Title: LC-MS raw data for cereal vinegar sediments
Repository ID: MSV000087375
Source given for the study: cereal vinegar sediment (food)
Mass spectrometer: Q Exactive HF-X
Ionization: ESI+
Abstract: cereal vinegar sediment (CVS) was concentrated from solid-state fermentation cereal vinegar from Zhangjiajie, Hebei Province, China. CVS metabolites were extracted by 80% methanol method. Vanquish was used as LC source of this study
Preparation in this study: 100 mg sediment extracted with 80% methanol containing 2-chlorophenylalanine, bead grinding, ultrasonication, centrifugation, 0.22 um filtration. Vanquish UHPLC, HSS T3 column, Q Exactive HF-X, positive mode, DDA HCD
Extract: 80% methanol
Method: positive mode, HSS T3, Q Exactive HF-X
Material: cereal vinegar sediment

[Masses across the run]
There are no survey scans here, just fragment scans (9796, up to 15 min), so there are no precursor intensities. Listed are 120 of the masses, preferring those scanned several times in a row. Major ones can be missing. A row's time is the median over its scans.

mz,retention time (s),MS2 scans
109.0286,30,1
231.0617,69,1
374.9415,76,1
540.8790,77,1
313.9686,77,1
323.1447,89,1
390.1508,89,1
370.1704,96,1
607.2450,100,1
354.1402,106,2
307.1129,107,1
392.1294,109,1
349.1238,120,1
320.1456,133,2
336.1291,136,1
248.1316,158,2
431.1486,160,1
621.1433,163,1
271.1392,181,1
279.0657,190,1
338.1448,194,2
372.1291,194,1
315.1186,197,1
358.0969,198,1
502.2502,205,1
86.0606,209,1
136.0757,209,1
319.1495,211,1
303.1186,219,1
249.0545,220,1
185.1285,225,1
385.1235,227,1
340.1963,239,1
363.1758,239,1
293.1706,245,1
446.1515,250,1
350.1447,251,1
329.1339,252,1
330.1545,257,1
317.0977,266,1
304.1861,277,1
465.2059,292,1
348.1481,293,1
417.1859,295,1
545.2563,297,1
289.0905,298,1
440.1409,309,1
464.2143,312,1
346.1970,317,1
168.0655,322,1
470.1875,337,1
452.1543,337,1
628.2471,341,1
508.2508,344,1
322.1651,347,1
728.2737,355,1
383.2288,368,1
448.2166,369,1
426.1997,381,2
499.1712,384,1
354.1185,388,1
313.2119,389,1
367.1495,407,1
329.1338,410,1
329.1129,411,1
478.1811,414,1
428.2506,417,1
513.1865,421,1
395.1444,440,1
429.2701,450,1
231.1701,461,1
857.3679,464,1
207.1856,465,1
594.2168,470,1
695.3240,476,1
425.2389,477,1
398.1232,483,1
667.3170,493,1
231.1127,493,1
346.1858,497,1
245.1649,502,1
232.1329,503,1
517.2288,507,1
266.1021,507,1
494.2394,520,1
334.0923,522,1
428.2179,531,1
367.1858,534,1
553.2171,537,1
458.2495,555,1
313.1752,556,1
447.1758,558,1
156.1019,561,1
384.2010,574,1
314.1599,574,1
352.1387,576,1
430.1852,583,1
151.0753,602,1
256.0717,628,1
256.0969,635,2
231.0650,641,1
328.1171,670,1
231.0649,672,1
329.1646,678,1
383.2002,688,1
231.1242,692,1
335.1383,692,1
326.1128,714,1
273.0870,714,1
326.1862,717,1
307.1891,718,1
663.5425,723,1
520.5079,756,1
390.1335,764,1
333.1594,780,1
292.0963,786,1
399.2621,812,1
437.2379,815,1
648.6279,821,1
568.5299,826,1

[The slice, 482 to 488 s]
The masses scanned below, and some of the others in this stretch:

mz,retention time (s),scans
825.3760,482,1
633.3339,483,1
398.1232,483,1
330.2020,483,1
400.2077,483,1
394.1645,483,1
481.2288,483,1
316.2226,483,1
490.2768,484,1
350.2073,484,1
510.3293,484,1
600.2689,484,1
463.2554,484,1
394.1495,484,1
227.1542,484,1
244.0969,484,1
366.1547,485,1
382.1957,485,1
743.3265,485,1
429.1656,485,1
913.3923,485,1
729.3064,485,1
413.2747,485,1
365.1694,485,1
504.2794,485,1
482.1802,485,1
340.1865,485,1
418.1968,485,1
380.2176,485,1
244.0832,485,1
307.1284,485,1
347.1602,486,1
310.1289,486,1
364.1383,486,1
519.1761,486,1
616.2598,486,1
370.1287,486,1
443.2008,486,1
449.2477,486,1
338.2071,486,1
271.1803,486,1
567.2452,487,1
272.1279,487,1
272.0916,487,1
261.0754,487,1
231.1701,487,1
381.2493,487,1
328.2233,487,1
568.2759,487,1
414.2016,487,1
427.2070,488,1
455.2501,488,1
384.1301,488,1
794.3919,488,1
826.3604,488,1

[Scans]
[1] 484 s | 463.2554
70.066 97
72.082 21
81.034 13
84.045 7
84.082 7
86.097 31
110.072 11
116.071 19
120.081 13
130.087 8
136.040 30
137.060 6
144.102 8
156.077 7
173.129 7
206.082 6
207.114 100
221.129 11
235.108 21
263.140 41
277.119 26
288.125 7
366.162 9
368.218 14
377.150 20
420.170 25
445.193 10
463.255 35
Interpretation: Ion formula probably C23H35N4O6+. This scan alone may not settle the call. Estimated probability 0.74.
Annotated peaks:
- 463.255 = C23H35N4O6+ (precursor)
- 368.218 = C18H30N3O5+ (C5H5NO lost)
- 288.125 = C16H18NO4+
- 277.119 = C14H17N2O4+
- 263.140 = C14H19N2O3+
- 235.108 = C12H15N2O3+
- 221.129 = C12H17N2O2+
- 207.114 = C11H15N2O2+
- 206.082 = C11H12NO3+
- 173.129 = C8H17N2O2+
- 156.077 = C6H10N3O2+
- 144.102 = C7H14NO2+
- 137.060 = C8H9O2+
- 136.040 = C7H6NO2+
- 130.087 = C6H12NO2+
- 120.081 = C8H10N+
- 116.071 = C5H10NO2+
- 110.072 = C5H8N3+
- 86.097 = C5H12N+
- 84.082 = C5H10N+
- 84.045 = C4H6NO+
- 81.034 = C5H5O+
- 72.082 = C4H10N+
- 70.066 = C4H8N+

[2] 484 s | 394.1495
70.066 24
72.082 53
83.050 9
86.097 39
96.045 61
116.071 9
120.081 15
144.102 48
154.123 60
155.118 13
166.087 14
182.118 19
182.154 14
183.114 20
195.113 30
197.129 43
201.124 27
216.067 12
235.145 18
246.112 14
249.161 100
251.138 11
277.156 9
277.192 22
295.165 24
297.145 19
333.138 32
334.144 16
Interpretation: Low-mass fragments fit 154.123 C9H16NO+, 144.102 C7H14NO2+, 120.081 C8H10N+, 116.071 C5H10NO2+, 96.045 C5H6NO+, 86.097 C5H12N+, 83.050 C5H7O+, 72.082 C4H10N+, 70.066 C4H8N+. Often a marker: 86.097 (leucine or isoleucine immonium), 70.066 (proline immonium); isomers are possible. No formula scored well. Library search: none.

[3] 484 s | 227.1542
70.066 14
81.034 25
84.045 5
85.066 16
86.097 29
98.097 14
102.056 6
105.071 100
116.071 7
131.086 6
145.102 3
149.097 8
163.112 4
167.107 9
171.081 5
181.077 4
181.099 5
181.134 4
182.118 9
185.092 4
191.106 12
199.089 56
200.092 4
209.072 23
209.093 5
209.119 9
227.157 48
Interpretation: Low-mass fragments fit 131.086 C10H11+, 105.071 C8H9+, 98.097 C6H12N+, 86.097 C5H12N+, 70.066 C4H8N+. Often a marker: 86.097 (leucine or isoleucine immonium); isomers are possible. No formula scored well. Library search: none.

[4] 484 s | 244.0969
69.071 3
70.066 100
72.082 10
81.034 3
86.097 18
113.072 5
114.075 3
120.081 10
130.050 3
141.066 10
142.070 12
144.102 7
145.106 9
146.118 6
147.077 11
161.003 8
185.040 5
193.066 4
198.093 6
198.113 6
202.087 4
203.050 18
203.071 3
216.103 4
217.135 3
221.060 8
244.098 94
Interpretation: The ion is C14H14NO3+. Another ion of the same compound would help confirm this. Estimated probability 0.98.
Annotated peaks:
- 244.098 = C14H14NO3+ (precursor)
- 202.087 = C12H12NO2+ (C2H2O lost)
- 198.093 = C13H12NO+ (CH2O2 lost)
- 120.081 = C8H10N+
- 70.066 = C4H8N+

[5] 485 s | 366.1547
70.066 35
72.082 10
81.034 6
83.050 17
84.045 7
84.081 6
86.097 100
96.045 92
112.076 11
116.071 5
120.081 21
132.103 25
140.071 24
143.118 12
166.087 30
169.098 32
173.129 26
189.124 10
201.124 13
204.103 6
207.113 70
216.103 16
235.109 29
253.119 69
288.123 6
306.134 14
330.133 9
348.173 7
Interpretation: Ion formula probably C18H24NO7+. Estimated probability 0.54.
Annotated peaks:
- 216.103 = C13H14NO2+
- 204.103 = C12H14NO2+
- 166.087 = C9H12NO2+
- 140.071 = C7H10NO2+
- 132.103 = C6H14NO2+
- 120.081 = C8H10N+
- 116.071 = C5H10NO2+
- 112.076 = C6H10NO+
- 96.045 = C5H6NO+
- 86.097 = C5H12N+
- 84.081 = C5H10N+
- 84.045 = C4H6NO+
- 83.050 = C5H7O+
- 81.034 = C5H5O+
- 72.082 = C4H10N+
- 70.066 = C4H8N+

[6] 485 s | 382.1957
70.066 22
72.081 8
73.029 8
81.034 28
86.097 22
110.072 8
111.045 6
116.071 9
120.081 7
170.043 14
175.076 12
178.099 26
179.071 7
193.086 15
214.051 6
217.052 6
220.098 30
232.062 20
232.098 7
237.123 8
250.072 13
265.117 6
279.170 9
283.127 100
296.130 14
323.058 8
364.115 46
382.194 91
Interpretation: Low-mass fragments fit 120.081 C8H10N+, 116.071 C5H10NO2+, 111.045 C6H7O2+, 110.072 C5H8N3+, 86.097 C5H12N+, 81.034 C5H5O+, 73.029 C3H5O2+, 72.081 C4H10N+, 70.066 C4H8N+. Often a marker: 86.097 (leucine or isoleucine immonium), 70.066 (proline immonium); isomers are possible. No formula scored well. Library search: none.

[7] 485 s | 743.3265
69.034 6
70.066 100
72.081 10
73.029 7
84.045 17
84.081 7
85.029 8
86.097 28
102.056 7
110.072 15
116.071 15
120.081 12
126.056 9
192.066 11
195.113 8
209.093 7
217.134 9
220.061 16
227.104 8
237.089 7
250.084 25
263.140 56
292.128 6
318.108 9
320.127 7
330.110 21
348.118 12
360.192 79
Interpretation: Low-mass fragments fit 126.056 C6H8NO2+, 120.081 C8H10N+, 116.071 C5H10NO2+, 110.072 C5H8N3+, 102.056 C4H8NO2+, 86.097 C5H12N+, 85.029 C4H5O2+, 84.081 C5H10N+, 84.045 C4H6NO+, 73.029 C3H5O2+, 72.081 C4H10N+, 70.066 C4H8N+, 69.034 C4H5O+. Often a marker: 86.097 (leucine or isoleucine immonium), 84.045 (glutamate or glutamine fragment), 70.066 (proline immonium); isomers are possible. No formula scored well. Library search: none.

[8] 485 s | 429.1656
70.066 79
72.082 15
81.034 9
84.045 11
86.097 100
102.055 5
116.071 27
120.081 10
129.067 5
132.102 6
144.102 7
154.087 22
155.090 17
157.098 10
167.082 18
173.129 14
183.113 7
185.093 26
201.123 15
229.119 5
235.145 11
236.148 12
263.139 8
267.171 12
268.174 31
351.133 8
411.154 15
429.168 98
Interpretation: Low-mass fragments fit 167.082 C8H11N2O2+, 157.098 C7H13N2O2+, 154.087 C8H12NO2+, 144.102 C7H14NO2+, 132.102 C6H14NO2+, 129.067 C5H9N2O2+, 120.081 C8H10N+, 116.071 C5H10NO2+, 86.097 C5H12N+, 84.045 C4H6NO+, 81.034 C5H5O+, 72.082 C4H10N+, 70.066 C4H8N+. Often a marker: 86.097 (leucine or isoleucine immonium), 70.066 (proline immonium); isomers are possible. No formula scored well. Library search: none.

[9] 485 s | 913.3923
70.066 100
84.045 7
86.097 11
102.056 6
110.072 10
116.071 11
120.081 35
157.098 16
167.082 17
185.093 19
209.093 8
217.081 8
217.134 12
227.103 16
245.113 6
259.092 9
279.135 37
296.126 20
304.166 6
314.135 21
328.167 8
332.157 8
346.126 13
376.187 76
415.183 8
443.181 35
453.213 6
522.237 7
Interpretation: Low-mass fragments fit 167.082 C8H11N2O2+, 157.098 C7H13N2O2+, 120.081 C8H10N+, 116.071 C5H10NO2+, 110.072 C5H8N3+, 102.056 C4H8NO2+, 86.097 C5H12N+, 84.045 C4H6NO+, 70.066 C4H8N+. Often a marker: 120.081 (phenylalanine immonium), 70.066 (proline immonium); isomers are possible. No formula scored well. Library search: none.

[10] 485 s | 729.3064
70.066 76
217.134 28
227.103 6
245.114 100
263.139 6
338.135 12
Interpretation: Ion formula probably C34H45N6O12+. Estimated probability 0.77.
Annotated peaks:
- 338.135 = C15H20N3O6+
- 245.114 = C10H17N2O5+
- 227.103 = C10H15N2O4+
- 217.134 = C13H17N2O+
- 70.066 = C4H8N+

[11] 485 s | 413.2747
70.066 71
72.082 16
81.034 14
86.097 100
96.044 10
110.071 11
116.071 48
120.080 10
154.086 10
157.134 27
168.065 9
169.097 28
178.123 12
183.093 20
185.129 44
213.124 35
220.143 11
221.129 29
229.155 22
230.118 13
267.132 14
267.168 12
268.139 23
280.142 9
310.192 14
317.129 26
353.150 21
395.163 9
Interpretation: [M+H]+ of C20H36N4O5; a weak lead is CCC(C)C(N)C(=O)NC(CC(C)C)C(=O)NC(C)C(=O)N1CCCC1C(=O)O or something close to it. Estimated probability 0.50.
Annotated peaks:
- 310.192 = C19H24N3O+
- 267.168 = C9H23N4O5+
- 229.155 = C11H21N2O3+
- 221.129 = C12H17N2O2+
- 213.124 = C10H17N2O3+
- 185.129 = C9H17N2O2+
- 183.093 = C12H11N2+
- 178.123 = C11H16NO+
- 169.097 = C8H13N2O2+
- 157.134 = C8H17N2O+
- 154.086 = C6H10N4O+•
- 120.080 = C8H10N+
- 116.071 = C5H10NO2+
- 110.071 = C5H8N3+
- 96.044 = C5H6NO+
- 86.097 = C5H12N+
- 81.034 = C5H5O+
- 72.082 = C4H10N+
- 70.066 = C4H8N+

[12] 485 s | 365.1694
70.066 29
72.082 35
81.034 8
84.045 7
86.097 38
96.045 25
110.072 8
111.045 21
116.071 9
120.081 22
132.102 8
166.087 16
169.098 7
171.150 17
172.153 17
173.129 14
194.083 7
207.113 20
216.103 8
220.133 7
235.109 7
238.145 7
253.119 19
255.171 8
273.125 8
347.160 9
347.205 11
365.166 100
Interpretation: Precursor loses H2O to 347.160. Low-mass fragments fit 169.098 C8H13N2O2+, 132.102 C6H14NO2+, 120.081 C8H10N+, 116.071 C5H10NO2+, 111.045 C6H7O2+, 110.072 C5H8N3+, 96.045 C5H6NO+, 86.097 C5H12N+, 84.045 C4H6NO+, 81.034 C5H5O+, 72.082 C4H10N+, 70.066 C4H8N+. Often a marker: 120.081 (phenylalanine immonium), 110.072 (histidine immonium), 86.097 (leucine or isoleucine immonium); isomers are possible. Candidate ion formulas, none certain: C18H25N2O6+ 0.36. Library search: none.

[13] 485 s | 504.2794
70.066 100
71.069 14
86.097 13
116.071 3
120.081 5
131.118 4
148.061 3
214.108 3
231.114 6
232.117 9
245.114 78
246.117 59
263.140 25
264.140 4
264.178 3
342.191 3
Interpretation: Low-mass fragments fit 120.081 C8H10N+, 86.097 C5H12N+, 70.066 C4H8N+. Often a marker: 70.066 (proline immonium); isomers are possible. No formula scored well. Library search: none.

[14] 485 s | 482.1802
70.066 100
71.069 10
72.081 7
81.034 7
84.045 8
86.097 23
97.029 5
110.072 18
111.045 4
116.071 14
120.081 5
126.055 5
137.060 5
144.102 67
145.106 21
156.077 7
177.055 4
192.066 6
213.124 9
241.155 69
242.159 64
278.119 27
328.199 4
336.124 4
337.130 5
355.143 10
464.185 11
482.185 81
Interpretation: Low-mass fragments fit 156.077 C6H10N3O2+, 144.102 C7H14NO2+, 116.071 C5H10NO2+, 110.072 C5H8N3+, 86.097 C5H12N+, 84.045 C4H6NO+, 81.034 C5H5O+, 72.081 C4H10N+, 70.066 C4H8N+. Often a marker: 110.072 (histidine immonium), 86.097 (leucine or isoleucine immonium), 70.066 (proline immonium); isomers are possible. No formula scored well. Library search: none.

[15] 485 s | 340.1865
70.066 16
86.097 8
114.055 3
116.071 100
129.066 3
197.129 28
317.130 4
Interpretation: The ion is C16H26N3O5+. Estimated probability 1.00.
Annotated peaks:
- 197.129 = C10H17N2O2+
- 116.071 = C5H10NO2+
- 86.097 = C5H12N+
- 70.066 = C4H8N+

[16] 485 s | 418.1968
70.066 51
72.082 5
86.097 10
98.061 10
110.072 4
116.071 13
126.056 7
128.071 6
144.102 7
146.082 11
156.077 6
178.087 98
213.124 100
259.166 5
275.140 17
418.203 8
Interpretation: C21H28N3O6+; most likely C21H27N3O6 as [M+H]+. No structure assigned. Estimated probability 1.00.
Annotated peaks:
- 418.203 = C21H28N3O6+ (precursor)
- 275.140 = C15H19N2O3+
- 259.166 = C12H23N2O4+
- 213.124 = C10H17N2O3+
- 178.087 = C10H12NO2+
- 156.077 = C6H10N3O2+
- 146.082 = C6H12NO3+
- 144.102 = C7H14NO2+
- 128.071 = C6H10NO2+
- 126.056 = C6H8NO2+
- 116.071 = C5H10NO2+
- 98.061 = C5H8NO+
- 86.097 = C5H12N+
- 72.082 = C4H10N+
- 70.066 = C4H8N+

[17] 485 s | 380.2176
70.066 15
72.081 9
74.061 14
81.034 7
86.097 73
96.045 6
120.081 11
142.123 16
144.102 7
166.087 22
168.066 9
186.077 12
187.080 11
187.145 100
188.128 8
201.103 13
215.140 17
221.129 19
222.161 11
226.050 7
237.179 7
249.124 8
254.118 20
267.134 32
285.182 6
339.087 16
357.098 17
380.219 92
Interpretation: [M+H]+ of C19H29N3O5; a weak lead is Ile-Thr-Phe, CCC(C)C(N)C(=O)NC(C(=O)NC(Cc1ccccc1)C(=O)O)C(C)O or something close to it. Estimated probability 0.51. Class: Polypeptides.
Annotated peaks:
- 380.219 = C19H30N3O5+ (precursor)
- 285.182 = C14H25N2O4+ (C5H5NO lost)
- 267.134 = C13H19N2O4+
- 254.118 = C16H16NO2+
- 249.124 = C13H17N2O3+
- 222.161 = C12H20N3O+
- 221.129 = C12H17N2O2+
- 215.140 = C10H19N2O3+
- 201.103 = C12H13N2O+
- 187.145 = C9H19N2O2+
- 186.077 = C8H12NO4+
- 168.066 = C8H10NO3+
- 166.087 = C9H12NO2+
- 144.102 = C7H14NO2+
- 142.123 = C8H16NO+
- 120.081 = C8H10N+
- 96.045 = C5H6NO+
- 86.097 = C5H12N+
- 81.034 = C5H5O+
- 74.061 = C3H8NO+
- 72.081 = C4H10N+
- 70.066 = C4H8N+

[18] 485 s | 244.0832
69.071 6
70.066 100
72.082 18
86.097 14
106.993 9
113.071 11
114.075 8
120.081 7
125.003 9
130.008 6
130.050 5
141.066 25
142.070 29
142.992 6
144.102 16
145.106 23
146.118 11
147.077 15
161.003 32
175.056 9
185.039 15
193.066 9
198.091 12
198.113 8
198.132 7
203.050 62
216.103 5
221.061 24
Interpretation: Low-mass fragments fit 141.066 C6H9N2O2+, 130.050 C5H8NO3+, 120.081 C8H10N+, 113.071 C5H9N2O+, 86.097 C5H12N+, 72.082 C4H10N+, 70.066 C4H8N+, 69.071 C5H9+. Often a marker: 70.066 (proline immonium); isomers are possible. No formula scored well. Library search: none.

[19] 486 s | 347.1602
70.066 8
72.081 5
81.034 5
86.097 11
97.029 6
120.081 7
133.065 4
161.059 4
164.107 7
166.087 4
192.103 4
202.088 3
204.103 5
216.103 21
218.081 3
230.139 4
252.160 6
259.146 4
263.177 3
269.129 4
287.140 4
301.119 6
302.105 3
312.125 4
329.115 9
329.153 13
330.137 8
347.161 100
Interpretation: C18H23N2O5+; most likely C18H22N2O5 as [M+H]+. No structure assigned. Estimated probability 0.71.
Candidates for C18H19NO5 [M+NH4]+, with the chance of each:
- COC1C=C2CCN(C)C2C2c3cc4c(cc3C(=O)OC12)OCO4, p=0.10
- 3-Epimacronine, COC1C=CC23c4cc5c(cc4C(=O)OC2CN(C)C3C1)OCO5, p=0.04
- not listed, p=0.86
Annotated peaks:
- 347.161 = C18H23N2O5+ (precursor)
- 312.125 = C18H18NO4+ (H2O + NH3 lost)
- 302.105 = C16H16NO5+ (C2H7N lost)
- 301.119 = C16H17N2O4+ (C2H6O lost)
- 287.140 = C16H19N2O3+ (C2H4O2 lost)
- 269.129 = C16H17N2O2+ (C2H6O3 lost)
- 263.177 = C15H23N2O2+ (C3O3 lost)
- 259.146 = C15H19N2O2+ (C3H4O3 lost)
- 216.103 = C13H14NO2+
- 204.103 = C12H14NO2+
- 202.088 = C12H12NO2+
- 192.103 = C11H14NO2+
- 166.087 = C9H12NO2+
- 164.107 = C10H14NO+
- 133.065 = C9H9O+
- 120.081 = C8H10N+
- 97.029 = C5H5O2+
- 86.097 = C5H12N+
- 81.034 = C5H5O+
- 72.081 = C4H10N+
- 70.066 = C4H8N+

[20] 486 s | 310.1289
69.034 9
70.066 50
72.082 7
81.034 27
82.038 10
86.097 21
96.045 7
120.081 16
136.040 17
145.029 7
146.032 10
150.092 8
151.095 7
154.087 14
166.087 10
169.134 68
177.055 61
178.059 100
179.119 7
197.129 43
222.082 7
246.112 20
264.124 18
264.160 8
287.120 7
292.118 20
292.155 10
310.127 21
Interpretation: C15H20NO6+; most likely C15H19NO6 as [M+H]+. No structure assigned.

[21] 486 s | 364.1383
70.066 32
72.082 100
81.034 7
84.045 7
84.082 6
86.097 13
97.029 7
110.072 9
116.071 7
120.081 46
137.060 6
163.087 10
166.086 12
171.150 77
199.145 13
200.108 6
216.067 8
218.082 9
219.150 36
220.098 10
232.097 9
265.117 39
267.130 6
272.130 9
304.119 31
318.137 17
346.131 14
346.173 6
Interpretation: Ion formula probably C18H22NO7+. Estimated probability 0.56.
Annotated peaks:
- 346.131 = C18H20NO6+ (H2O lost)
- 304.119 = C16H18NO5+ (C2H4O2 lost)
- 272.130 = C16H18NO3+ (C2H4O4 lost)
- 232.097 = C13H14NO3+
- 220.098 = C12H14NO3+
- 218.082 = C12H12NO3+
- 216.067 = C12H10NO3+
- 200.108 = C13H14NO+
- 166.086 = C9H12NO2+
- 137.060 = C8H9O2+
- 120.081 = C8H10N+
- 116.071 = C5H10NO2+
- 97.029 = C5H5O2+
- 86.097 = C5H12N+
- 84.082 = C5H10N+
- 84.045 = C4H6NO+
- 81.034 = C5H5O+
- 72.082 = C4H10N+
- 70.066 = C4H8N+

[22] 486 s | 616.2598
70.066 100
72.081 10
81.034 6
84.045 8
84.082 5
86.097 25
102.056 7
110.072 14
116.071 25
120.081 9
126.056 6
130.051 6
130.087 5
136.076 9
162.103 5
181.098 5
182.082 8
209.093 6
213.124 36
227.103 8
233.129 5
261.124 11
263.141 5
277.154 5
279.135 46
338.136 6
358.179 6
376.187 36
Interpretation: Low-mass fragments fit 162.103 C9H12N3+, 136.076 C8H10NO+, 130.051 C5H8NO3+, 126.056 C6H8NO2+, 120.081 C8H10N+, 116.071 C5H10NO2+, 110.072 C5H8N3+, 102.056 C4H8NO2+, 86.097 C5H12N+, 84.045 C4H6NO+, 81.034 C5H5O+, 72.081 C4H10N+, 70.066 C4H8N+. Often a marker: 86.097 (leucine or isoleucine immonium), 70.066 (proline immonium); isomers are possible. No formula scored well. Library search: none.

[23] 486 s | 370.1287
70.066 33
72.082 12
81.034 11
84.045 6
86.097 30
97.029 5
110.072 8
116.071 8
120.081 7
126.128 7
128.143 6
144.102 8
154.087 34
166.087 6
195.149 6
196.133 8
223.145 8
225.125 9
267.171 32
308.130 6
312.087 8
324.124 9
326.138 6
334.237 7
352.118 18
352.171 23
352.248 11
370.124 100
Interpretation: Precursor loses CH2O2 to 324.124. Low-mass fragments fit 154.087 C8H12NO2+, 128.143 C8H18N+, 126.128 C8H16N+, 120.081 C8H10N+, 116.071 C5H10NO2+, 110.072 C5H8N3+, 97.029 C5H5O2+, 86.097 C5H12N+, 84.045 C4H6NO+, 81.034 C5H5O+, 72.082 C4H10N+, 70.066 C4H8N+. Often a marker: 120.081 (phenylalanine immonium), 110.072 (histidine immonium), 86.097 (leucine or isoleucine immonium); isomers are possible. Candidate ion formulas, none certain: C18H22ClN3NaO2+ 0.16. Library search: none.

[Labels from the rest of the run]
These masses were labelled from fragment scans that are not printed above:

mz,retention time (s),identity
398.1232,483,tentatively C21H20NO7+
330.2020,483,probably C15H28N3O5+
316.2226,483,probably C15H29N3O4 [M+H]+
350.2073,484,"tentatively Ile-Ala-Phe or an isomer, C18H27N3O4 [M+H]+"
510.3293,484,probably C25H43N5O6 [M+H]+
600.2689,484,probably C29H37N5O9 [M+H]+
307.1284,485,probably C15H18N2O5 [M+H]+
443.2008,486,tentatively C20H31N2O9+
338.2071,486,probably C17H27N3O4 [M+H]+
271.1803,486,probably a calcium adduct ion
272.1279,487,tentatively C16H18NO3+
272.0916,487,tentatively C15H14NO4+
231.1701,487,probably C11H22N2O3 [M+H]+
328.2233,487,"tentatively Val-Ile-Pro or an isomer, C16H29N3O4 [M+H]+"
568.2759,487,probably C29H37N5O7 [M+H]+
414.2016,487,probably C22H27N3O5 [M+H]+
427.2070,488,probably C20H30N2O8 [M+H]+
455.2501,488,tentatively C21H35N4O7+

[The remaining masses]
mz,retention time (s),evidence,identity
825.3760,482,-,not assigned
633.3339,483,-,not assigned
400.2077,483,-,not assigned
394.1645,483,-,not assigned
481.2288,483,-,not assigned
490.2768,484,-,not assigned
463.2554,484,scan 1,tentatively C23H35N4O6+
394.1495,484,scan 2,not assigned
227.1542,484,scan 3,not assigned
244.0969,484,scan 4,probably C14H14NO3+
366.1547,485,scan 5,tentatively C18H24NO7+
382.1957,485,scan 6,not assigned
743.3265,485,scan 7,not assigned
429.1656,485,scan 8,not assigned
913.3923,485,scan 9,not assigned
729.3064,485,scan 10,tentatively C34H45N6O12+
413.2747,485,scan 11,"tentatively CCC(C)C(N)C(=O)NC(CC(C)C)C(=O)NC(C)C(=O)N1CCCC1C(=O)O or an isomer, C20H36N4O5 [M+H]+"
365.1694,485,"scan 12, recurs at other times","not assigned (perhaps background, or a peak's tail)"
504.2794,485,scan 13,not assigned
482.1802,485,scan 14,not assigned
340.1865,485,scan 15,C16H26N3O5+
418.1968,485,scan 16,probably C21H27N3O6 [M+H]+
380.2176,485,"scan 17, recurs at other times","tentatively Ile-Thr-Phe or an isomer, C19H29N3O5 [M+H]+ (perhaps background, or a peak's tail)"
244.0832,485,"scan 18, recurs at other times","not assigned (perhaps background, or a peak's tail)"
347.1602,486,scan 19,probably C18H22N2O5 [M+H]+
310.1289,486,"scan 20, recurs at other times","probably C15H19NO6 [M+H]+ (perhaps background, or a peak's tail)"
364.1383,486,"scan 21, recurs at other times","tentatively C18H22NO7+ (perhaps background, or a peak's tail)"
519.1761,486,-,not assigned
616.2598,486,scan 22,not assigned
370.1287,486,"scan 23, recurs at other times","not assigned (perhaps background, or a peak's tail)"
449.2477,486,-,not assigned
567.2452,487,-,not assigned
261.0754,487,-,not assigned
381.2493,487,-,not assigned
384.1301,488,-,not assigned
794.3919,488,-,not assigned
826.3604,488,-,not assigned